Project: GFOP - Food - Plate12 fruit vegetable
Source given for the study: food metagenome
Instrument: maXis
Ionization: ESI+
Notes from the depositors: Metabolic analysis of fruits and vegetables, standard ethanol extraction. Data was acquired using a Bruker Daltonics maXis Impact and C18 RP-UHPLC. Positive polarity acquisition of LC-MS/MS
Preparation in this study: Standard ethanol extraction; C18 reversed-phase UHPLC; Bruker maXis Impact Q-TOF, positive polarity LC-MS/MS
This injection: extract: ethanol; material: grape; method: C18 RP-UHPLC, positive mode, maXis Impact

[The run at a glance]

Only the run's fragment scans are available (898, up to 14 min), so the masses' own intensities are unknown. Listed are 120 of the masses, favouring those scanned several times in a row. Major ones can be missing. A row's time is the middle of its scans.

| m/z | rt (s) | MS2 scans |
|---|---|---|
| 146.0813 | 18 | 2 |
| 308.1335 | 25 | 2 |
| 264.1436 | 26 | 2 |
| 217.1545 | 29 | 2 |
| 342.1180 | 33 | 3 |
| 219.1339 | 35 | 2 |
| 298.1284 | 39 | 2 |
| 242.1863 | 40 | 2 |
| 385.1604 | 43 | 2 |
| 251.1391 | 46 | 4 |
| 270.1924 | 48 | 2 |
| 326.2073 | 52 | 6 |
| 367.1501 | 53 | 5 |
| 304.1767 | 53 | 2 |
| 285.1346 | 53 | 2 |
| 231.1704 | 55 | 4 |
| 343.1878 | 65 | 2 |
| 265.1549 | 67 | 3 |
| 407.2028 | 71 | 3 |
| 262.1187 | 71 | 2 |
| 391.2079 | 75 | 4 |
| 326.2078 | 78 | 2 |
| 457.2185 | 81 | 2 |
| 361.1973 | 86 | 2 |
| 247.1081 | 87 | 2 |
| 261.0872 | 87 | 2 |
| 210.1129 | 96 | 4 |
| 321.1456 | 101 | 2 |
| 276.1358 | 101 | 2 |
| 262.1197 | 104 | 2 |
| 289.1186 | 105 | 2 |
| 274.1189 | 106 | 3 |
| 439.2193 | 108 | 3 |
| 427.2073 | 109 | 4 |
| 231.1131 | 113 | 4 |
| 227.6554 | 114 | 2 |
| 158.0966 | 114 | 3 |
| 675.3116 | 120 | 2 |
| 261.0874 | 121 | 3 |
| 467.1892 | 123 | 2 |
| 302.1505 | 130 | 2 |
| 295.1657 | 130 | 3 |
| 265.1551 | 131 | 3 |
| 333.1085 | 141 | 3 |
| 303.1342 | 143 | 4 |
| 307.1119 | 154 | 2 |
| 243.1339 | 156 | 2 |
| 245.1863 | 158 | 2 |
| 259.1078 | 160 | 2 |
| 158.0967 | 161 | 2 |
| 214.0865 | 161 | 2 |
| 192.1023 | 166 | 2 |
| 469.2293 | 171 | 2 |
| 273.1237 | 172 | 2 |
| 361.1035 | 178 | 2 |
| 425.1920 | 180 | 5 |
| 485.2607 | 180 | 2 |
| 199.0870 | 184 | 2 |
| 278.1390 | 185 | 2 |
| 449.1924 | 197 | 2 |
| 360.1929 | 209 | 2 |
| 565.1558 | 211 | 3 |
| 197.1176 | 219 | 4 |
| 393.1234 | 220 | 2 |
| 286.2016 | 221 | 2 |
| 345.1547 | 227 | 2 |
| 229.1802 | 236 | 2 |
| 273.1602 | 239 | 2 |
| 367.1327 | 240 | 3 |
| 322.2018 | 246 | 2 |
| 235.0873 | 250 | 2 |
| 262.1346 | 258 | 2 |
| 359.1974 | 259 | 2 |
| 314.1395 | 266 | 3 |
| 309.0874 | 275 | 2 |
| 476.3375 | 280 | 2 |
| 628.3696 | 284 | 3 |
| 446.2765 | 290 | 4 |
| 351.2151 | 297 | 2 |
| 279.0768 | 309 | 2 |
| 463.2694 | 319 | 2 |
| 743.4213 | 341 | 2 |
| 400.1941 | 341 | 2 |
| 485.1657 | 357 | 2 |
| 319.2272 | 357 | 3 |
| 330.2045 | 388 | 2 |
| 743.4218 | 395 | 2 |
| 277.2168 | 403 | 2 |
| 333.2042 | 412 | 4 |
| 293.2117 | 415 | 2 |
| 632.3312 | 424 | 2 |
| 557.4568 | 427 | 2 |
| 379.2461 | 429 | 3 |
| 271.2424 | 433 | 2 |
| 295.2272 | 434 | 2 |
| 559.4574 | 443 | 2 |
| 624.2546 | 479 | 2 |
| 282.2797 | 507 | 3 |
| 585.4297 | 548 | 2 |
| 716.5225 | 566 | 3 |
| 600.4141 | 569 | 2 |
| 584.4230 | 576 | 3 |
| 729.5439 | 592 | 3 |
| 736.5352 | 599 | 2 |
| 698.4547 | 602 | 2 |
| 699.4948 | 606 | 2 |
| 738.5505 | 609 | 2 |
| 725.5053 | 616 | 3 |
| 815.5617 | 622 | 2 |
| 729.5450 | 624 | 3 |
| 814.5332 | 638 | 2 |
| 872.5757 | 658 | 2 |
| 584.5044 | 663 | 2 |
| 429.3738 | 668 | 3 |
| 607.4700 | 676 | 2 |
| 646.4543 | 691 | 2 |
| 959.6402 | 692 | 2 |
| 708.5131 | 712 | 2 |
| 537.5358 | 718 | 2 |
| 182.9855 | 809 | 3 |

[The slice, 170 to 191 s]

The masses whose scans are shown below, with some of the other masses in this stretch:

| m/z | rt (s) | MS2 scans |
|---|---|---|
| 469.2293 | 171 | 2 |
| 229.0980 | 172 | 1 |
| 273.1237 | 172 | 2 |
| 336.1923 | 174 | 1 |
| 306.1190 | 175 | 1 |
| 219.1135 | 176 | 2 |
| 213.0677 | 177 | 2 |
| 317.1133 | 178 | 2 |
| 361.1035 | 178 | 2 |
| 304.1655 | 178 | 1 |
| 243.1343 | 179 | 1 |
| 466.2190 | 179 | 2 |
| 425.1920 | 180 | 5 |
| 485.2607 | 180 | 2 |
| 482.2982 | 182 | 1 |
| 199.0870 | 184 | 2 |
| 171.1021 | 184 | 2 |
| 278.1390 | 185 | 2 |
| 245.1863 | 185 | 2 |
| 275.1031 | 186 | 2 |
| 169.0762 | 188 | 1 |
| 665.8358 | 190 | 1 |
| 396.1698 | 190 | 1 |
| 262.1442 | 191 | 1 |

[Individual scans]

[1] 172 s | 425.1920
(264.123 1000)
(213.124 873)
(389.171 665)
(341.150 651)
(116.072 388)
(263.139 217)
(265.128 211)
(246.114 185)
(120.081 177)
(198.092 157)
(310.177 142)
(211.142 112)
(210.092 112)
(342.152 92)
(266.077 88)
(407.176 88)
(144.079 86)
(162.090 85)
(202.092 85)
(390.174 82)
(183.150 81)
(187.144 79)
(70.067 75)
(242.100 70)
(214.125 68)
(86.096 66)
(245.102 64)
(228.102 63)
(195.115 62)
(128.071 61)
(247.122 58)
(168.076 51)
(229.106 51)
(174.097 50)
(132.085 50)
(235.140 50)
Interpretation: Likely formula C20H28N2O8 ([M+H]+, ion C20H29N2O8+).
Annotated peaks:
86.096: C5H12N+
120.081: C8H10N+
128.071: C6H10NO2+
183.150: C10H19N2O+
187.144: C9H19N2O2+
198.092: C13H12NO+
210.092: C14H12NO+
213.124: C10H17N2O3+
228.102: C14H14NO2+
245.102: C11H17O6+
246.114: C14H16NO3+
263.139: C14H19N2O3+
264.123: C14H18NO4+
310.177: C17H26O5+•
341.150: C19H21N2O4+
389.171: C20H25N2O6+ (2 H2O lost)
Ranked candidates for C20H28N2O8 [M+H]+:
0.19 O=C(CNC(Cc1ccccc1)C(=O)N1CCCC1C(=O)O)C(O)C(O)C(O)CO (in silico)
0.04 O=C(O)C1CCCN1C(=O)C(Cc1ccccc1)NCC1(O)OC(CO)C(O)C1O (in silico)
0.77 not listed

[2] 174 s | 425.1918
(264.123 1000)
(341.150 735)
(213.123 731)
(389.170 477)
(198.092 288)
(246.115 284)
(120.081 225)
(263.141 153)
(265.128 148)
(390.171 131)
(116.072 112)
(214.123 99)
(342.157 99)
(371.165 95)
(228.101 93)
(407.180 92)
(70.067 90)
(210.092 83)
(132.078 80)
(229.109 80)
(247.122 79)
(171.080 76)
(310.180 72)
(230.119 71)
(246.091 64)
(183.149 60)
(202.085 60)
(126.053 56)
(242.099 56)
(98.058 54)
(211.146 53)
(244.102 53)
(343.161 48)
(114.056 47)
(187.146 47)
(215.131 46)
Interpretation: Likely formula C20H28N2O8 ([M+H]+, ion C20H29N2O8+).
Annotated peaks:
114.056: C5H8NO2+
120.081: C8H10N+
171.080: C12H11O+
198.092: C13H12NO+
210.092: C14H12NO+
213.123: C10H17N2O3+
214.123: C14H16NO+
229.109: C11H17O5+
246.091: C17H12NO+
246.115: C17H14N2+•
264.123: C14H18NO4+
341.150: C19H21N2O4+
389.170: C20H25N2O6+ (2 H2O lost)
Ranked candidates for C20H28N2O8 [M+H]+:
0.19 O=C(CNC(Cc1ccccc1)C(=O)N1CCCC1C(=O)O)C(O)C(O)C(O)CO (in silico)
0.04 O=C(O)C1CCCN1C(=O)C(Cc1ccccc1)NCC1(O)OC(CO)C(O)C1O (in silico)
0.77 not listed

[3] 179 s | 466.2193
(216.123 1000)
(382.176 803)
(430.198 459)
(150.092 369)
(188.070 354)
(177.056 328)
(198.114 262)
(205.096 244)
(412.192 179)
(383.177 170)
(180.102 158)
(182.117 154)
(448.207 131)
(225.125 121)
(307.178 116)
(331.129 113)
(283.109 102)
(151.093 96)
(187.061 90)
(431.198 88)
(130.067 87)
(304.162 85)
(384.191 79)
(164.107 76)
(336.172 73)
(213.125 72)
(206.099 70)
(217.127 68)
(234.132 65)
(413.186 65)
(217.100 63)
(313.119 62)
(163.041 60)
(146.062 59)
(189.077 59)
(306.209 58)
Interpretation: Likely formula C22H31N3O8 ([M+H]+, ion C22H32N3O8+).
Annotated peaks:
150.092: C9H12NO+
164.107: C10H14NO+
180.102: C10H14NO2+
187.061: C8H11O5+
188.070: C11H10NO2+
189.077: C8H13O5+
213.125: C10H17N2O3+
216.123: C10H18NO4+
307.178: C17H25NO4+•
331.129: C17H19N2O5+
336.172: C20H22N3O2+
382.176: C21H24N3O4+
384.191: C21H26N3O4+
430.198: C22H28N3O6+ (2 H2O lost)
448.207: C22H30N3O7+ (H2O lost)
Ranked candidates for C22H31N3O8 [M+H]+:
0.12 CC(C)C(NCC(=O)C(O)C(O)C(O)CO)C(=O)NC(Cc1c[nH]c2ccccc12)C(=O)O (in silico)
0.07 CC(C)C(NCC1(O)OC(CO)C(O)C1O)C(=O)NC(Cc1c[nH]c2ccccc12)C(=O)O (in silico)
0.81 not listed

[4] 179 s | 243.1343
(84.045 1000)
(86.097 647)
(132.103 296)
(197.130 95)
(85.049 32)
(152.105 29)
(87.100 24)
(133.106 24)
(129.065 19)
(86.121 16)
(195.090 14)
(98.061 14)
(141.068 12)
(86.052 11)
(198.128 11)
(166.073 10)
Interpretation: Ion formula C11H19N2O4+; adduct and structure open. Likely class: Carboxylic acids and derivatives.
Annotated peaks:
84.045: C4H6NO+
86.097: C5H12N+
132.103: C6H14NO2+
197.130: C10H17N2O2+ (CH2O2 lost)

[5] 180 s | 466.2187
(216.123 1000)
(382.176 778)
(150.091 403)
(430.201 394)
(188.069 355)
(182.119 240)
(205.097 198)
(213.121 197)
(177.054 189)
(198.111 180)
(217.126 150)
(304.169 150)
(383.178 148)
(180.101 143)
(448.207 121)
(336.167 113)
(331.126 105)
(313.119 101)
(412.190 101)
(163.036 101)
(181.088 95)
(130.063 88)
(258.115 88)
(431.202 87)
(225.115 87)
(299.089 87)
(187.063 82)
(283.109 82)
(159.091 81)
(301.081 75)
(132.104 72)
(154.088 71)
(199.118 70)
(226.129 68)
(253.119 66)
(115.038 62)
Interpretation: Likely formula C22H31N3O8 ([M+H]+, ion C22H32N3O8+).
Annotated peaks:
150.091: C9H12NO+
159.091: C10H11N2+
163.036: C4H7N2O5+
177.054: C8H7N3O2+•
205.097: C11H13N2O2+
216.123: C10H18NO4+
226.129: C8H20NO6+
253.119: C12H17N2O4+
304.169: C21H22NO+
331.126: C14H21NO8+•
336.167: C14H26NO8+
382.176: C21H24N3O4+
448.207: C22H30N3O7+ (H2O lost)
Ranked candidates for C22H31N3O8 [M+H]+:
0.12 CC(C)C(NCC(=O)C(O)C(O)C(O)CO)C(=O)NC(Cc1c[nH]c2ccccc12)C(=O)O (in silico)
0.07 CC(C)C(NCC1(O)OC(CO)C(O)C1O)C(=O)NC(Cc1c[nH]c2ccccc12)C(=O)O (in silico)
0.81 not listed

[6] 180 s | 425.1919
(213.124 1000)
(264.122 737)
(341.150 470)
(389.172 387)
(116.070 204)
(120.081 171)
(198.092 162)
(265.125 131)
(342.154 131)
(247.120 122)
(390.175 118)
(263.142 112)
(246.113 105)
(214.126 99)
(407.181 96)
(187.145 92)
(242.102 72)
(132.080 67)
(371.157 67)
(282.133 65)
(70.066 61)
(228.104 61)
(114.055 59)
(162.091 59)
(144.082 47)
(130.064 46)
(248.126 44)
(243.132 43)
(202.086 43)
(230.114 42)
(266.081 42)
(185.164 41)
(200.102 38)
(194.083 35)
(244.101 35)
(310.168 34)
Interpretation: Likely formula C20H28N2O8 ([M+H]+, ion C20H29N2O8+).
Annotated peaks:
70.066: C4H8N+
114.055: C5H8NO2+
116.070: C5H10NO2+
120.081: C8H10N+
144.082: C10H10N+
162.091: C10H12NO+
185.164: C10H21N2O+
187.145: C9H19N2O2+
198.092: C13H12NO+
202.086: C12H12NO2+
213.124: C10H17N2O3+
242.102: C11H16NO5+
246.113: C14H16NO3+
247.120: C14H17NO3+•
341.150: C19H21N2O4+
389.172: C20H25N2O6+ (2 H2O lost)
407.181: C20H27N2O7+ (H2O lost)
Ranked candidates for C20H28N2O8 [M+H]+:
0.19 O=C(CNC(Cc1ccccc1)C(=O)N1CCCC1C(=O)O)C(O)C(O)C(O)CO (in silico)
0.04 O=C(O)C1CCCN1C(=O)C(Cc1ccccc1)NCC1(O)OC(CO)C(O)C1O (in silico)
0.77 not listed

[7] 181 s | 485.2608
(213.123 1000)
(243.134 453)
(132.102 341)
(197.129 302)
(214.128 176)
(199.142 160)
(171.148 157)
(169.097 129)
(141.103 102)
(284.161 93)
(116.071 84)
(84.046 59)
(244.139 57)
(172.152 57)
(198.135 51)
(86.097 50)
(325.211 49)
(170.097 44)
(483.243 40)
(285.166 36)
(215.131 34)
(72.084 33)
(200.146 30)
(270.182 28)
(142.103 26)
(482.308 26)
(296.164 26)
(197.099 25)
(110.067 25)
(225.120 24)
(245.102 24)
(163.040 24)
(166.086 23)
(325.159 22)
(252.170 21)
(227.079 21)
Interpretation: Tentative composition C22H37N4O8+. This scan alone may not settle the call.
Annotated peaks:
86.097: C5H12N+
116.071: C5H10NO2+
132.102: C6H14NO2+
141.103: C7H13N2O+
169.097: C8H13N2O2+
170.097: C12H12N+
197.129: C10H17N2O2+
213.123: C10H17N2O3+
243.134: C11H19N2O4+
284.161: C13H22N3O4+

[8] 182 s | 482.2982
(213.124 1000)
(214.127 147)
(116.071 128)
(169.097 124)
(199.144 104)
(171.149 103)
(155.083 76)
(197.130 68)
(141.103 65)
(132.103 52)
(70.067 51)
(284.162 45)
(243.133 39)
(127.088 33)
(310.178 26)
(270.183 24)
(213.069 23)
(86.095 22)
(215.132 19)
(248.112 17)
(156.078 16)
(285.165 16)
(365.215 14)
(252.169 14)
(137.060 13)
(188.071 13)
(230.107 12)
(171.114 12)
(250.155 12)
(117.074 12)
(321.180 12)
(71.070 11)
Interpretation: Likely formula C23H39N5O6 ([M+H]+, ion C23H40N5O6+).
Annotated peaks:
116.071: C5H10NO2+
141.103: C7H13N2O+
155.083: C7H11N2O2+
169.097: C8H13N2O2+
171.149: C9H19N2O+
197.130: C10H17N2O2+
199.144: C10H19N2O2+
213.124: C10H17N2O3+
284.162: C13H22N3O4+
Ranked candidates for C23H39N5O6 [M+H]+:
0.19 CC(NC(=O)C(NC(=O)C(N)C(C)C)C(C)C)C(=O)N1CCCC1C(=O)N1CCCC1C(=O)O (in silico)
0.81 not listed

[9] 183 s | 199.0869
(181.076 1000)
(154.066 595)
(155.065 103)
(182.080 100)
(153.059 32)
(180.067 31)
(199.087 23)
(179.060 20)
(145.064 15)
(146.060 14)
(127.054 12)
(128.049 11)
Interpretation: Likely formula C12H10N2O ([M+H]+, ion C12H11N2O+).
Annotated peaks:
154.066: C11H8N+ (CH3NO lost)
181.076: C12H9N2+ (H2O lost)
199.087: precursor
Ranked candidates for C12H10N2O [M+H]+:
0.19 OCc1nccc2c1[nH]c1ccccc12
0.12 9H-pyrido[3,4-b]indol-3-ylmethanol, OCc1cc2c(cn1)[nH]c1ccccc12
0.69 not listed

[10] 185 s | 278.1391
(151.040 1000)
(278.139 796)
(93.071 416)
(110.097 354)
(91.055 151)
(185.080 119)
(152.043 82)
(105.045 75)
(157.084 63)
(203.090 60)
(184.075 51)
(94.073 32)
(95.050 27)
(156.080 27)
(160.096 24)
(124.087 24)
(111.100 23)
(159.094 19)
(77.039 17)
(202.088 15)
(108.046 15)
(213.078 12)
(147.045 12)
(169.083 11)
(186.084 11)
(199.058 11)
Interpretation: Tentatively Convolidine, COc1cc(C(=O)OC2CC3CCC(C2)N3)ccc1O (C15H19NO4, [M+H]+). Likely class: Benzene and substituted derivatives.
Annotated peaks:
91.055: C7H7+
93.071: C7H9+
110.097: C7H12N+
151.040: C8H7O3+
278.139: precursor
Ranked candidates for C15H19NO4 [M+H]+:
0.58 Convolidine, COc1cc(C(=O)OC2CC3CCC(C2)N3)ccc1O
0.42 not listed

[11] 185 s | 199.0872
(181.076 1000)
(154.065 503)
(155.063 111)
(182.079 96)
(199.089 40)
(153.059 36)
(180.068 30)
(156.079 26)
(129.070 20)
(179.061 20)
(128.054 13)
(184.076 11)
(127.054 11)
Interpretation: Likely formula C12H10N2O ([M+H]+, ion C12H11N2O+).
Annotated peaks:
154.065: C11H8N+ (CH3NO lost)
181.076: C12H9N2+ (H2O lost)
199.089: precursor
Ranked candidates for C12H10N2O [M+H]+:
0.19 OCc1nccc2c1[nH]c1ccccc12
0.12 9H-pyrido[3,4-b]indol-3-ylmethanol, OCc1cc2c(cn1)[nH]c1ccccc12
0.69 not listed

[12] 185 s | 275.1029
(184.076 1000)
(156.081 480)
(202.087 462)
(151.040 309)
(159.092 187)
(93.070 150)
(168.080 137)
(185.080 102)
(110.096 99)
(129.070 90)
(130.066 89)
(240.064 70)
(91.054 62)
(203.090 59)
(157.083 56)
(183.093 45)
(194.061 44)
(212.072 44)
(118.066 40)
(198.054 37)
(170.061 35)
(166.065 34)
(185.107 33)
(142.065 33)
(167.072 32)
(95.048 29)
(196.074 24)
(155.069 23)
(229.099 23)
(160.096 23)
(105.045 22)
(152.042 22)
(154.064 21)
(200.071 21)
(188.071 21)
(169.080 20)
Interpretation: Formula C14H14N2O4 ([M+H]+), rings plus double bonds: 9. No structure assigned.
Annotated peaks:
91.054: C7H7+
93.070: C7H9+
129.070: C10H9+
151.040: C8H7O3+
156.081: C11H10N+
159.092: C10H11N2+
183.093: C12H11N2+ (C2H4O4 lost)
184.076: C12H10NO+ (C2H5NO3 lost)
194.061: C13H8NO+
202.087: C12H12NO2+ (C2H3NO2 lost)

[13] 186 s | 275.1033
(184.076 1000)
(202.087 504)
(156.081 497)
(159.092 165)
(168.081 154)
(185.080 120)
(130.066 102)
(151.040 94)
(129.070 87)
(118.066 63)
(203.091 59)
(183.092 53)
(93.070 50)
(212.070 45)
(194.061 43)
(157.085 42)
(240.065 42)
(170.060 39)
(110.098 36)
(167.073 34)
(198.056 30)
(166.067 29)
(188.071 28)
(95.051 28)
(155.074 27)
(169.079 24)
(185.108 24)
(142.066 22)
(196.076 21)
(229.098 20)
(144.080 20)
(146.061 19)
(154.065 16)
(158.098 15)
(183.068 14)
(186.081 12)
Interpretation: C14H15N2O4+ fits the precursor's mass; [M+H]+ of C14H14N2O4. Structure not assigned.
Annotated peaks:
93.070: C7H9+
118.066: C8H8N+
129.070: C10H9+
130.066: C9H8N+
151.040: C8H7O3+
156.081: C11H10N+
159.092: C10H11N2+
168.081: C12H10N+
183.092: C12H11N2+ (C2H4O4 lost)
184.076: C12H10NO+ (C2H5NO3 lost)
194.061: C13H8NO+
202.087: C12H12NO2+ (C2H3NO2 lost)
212.070: C13H10NO2+ (CH5NO2 lost)

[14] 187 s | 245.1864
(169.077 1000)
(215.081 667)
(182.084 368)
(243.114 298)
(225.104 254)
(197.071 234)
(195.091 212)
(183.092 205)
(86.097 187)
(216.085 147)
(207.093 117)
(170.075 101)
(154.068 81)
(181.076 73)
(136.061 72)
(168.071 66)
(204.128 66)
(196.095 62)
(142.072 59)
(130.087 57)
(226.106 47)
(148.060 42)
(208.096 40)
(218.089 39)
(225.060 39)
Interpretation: Ion formula C12H25N2O3+; adduct and structure open. This scan alone may not settle the call. Some main peaks are unassigned, so the spectrum may be mixed.

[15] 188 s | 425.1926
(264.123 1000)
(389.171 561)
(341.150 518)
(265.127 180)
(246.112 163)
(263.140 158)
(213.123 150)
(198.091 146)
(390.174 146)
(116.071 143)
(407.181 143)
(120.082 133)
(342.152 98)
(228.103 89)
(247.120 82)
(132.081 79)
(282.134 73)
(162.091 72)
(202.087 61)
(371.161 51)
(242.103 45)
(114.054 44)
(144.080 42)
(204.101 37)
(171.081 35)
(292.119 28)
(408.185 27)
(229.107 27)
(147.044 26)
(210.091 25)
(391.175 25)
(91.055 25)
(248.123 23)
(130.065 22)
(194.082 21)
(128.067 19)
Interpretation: Likely formula C20H28N2O8 ([M+H]+, ion C20H29N2O8+).
Annotated peaks:
114.054: C5H8NO2+
116.071: C5H10NO2+
120.082: C8H10N+
132.081: C9H10N+
162.091: C10H12NO+
198.091: C13H12NO+
202.087: C12H12NO2+
213.123: C10H17N2O3+
228.103: C14H14NO2+
242.103: C11H16NO5+
246.112: C14H16NO3+
263.140: C14H19N2O3+
264.123: C14H18NO4+
282.134: C14H20NO5+
341.150: C19H21N2O4+
371.161: C20H23N2O5+ (3 H2O lost)
389.171: C20H25N2O6+ (2 H2O lost)
407.181: C20H27N2O7+ (H2O lost)
Ranked candidates for C20H28N2O8 [M+H]+:
0.19 O=C(CNC(Cc1ccccc1)C(=O)N1CCCC1C(=O)O)C(O)C(O)C(O)CO (in silico)
0.04 O=C(O)C1CCCN1C(=O)C(Cc1ccccc1)NCC1(O)OC(CO)C(O)C1O (in silico)
0.77 not listed

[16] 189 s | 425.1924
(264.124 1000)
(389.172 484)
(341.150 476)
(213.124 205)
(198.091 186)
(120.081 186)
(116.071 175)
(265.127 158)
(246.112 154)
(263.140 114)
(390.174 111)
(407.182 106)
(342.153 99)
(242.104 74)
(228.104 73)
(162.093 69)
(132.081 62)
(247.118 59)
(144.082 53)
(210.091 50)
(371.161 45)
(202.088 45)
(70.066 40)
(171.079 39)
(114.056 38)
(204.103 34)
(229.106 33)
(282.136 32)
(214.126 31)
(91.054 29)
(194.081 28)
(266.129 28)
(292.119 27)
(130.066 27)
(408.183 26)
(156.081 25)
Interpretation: Likely formula C20H28N2O8 ([M+H]+, ion C20H29N2O8+).
Annotated peaks:
116.071: C5H10NO2+
120.081: C8H10N+
132.081: C9H10N+
144.082: C10H10N+
198.091: C13H12NO+
210.091: C14H12NO+
213.124: C10H17N2O3+
246.112: C14H16NO3+
263.140: C14H19N2O3+
264.124: C14H18NO4+
341.150: C19H21N2O4+
371.161: C20H23N2O5+ (3 H2O lost)
389.172: C20H25N2O6+ (2 H2O lost)
407.182: C20H27N2O7+ (H2O lost)
Ranked candidates for C20H28N2O8 [M+H]+:
0.19 O=C(CNC(Cc1ccccc1)C(=O)N1CCCC1C(=O)O)C(O)C(O)C(O)CO (in silico)
0.04 O=C(O)C1CCCN1C(=O)C(Cc1ccccc1)NCC1(O)OC(CO)C(O)C1O (in silico)
0.77 not listed

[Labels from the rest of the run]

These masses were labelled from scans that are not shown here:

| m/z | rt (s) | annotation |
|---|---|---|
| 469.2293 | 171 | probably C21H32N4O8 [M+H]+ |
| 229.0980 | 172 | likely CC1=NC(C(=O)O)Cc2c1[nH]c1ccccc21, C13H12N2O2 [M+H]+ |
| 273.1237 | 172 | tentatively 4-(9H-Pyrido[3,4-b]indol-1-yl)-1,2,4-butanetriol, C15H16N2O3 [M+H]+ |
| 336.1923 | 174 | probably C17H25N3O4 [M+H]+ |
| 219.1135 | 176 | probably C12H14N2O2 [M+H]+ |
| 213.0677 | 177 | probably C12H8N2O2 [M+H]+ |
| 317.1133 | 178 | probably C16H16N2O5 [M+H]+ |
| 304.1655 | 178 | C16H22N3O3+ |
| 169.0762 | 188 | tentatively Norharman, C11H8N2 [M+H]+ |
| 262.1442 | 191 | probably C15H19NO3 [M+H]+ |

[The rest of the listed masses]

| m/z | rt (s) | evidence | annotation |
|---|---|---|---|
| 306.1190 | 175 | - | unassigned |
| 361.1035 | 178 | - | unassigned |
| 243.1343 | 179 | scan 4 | C11H19N2O4+ |
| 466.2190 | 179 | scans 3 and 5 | probably C22H31N3O8 [M+H]+ |
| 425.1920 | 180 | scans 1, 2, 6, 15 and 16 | probably C20H28N2O8 [M+H]+ |
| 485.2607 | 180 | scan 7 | tentatively C22H37N4O8+ |
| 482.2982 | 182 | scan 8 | probably C23H39N5O6 [M+H]+ |
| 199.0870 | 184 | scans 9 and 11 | probably C12H10N2O [M+H]+ |
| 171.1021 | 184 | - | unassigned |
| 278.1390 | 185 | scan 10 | tentatively Convolidine, C15H19NO4 [M+H]+ |
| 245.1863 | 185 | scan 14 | probably C12H25N2O3+ (the spectrum may be mixed) |
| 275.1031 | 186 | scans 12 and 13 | probably C14H14N2O4 [M+H]+ |
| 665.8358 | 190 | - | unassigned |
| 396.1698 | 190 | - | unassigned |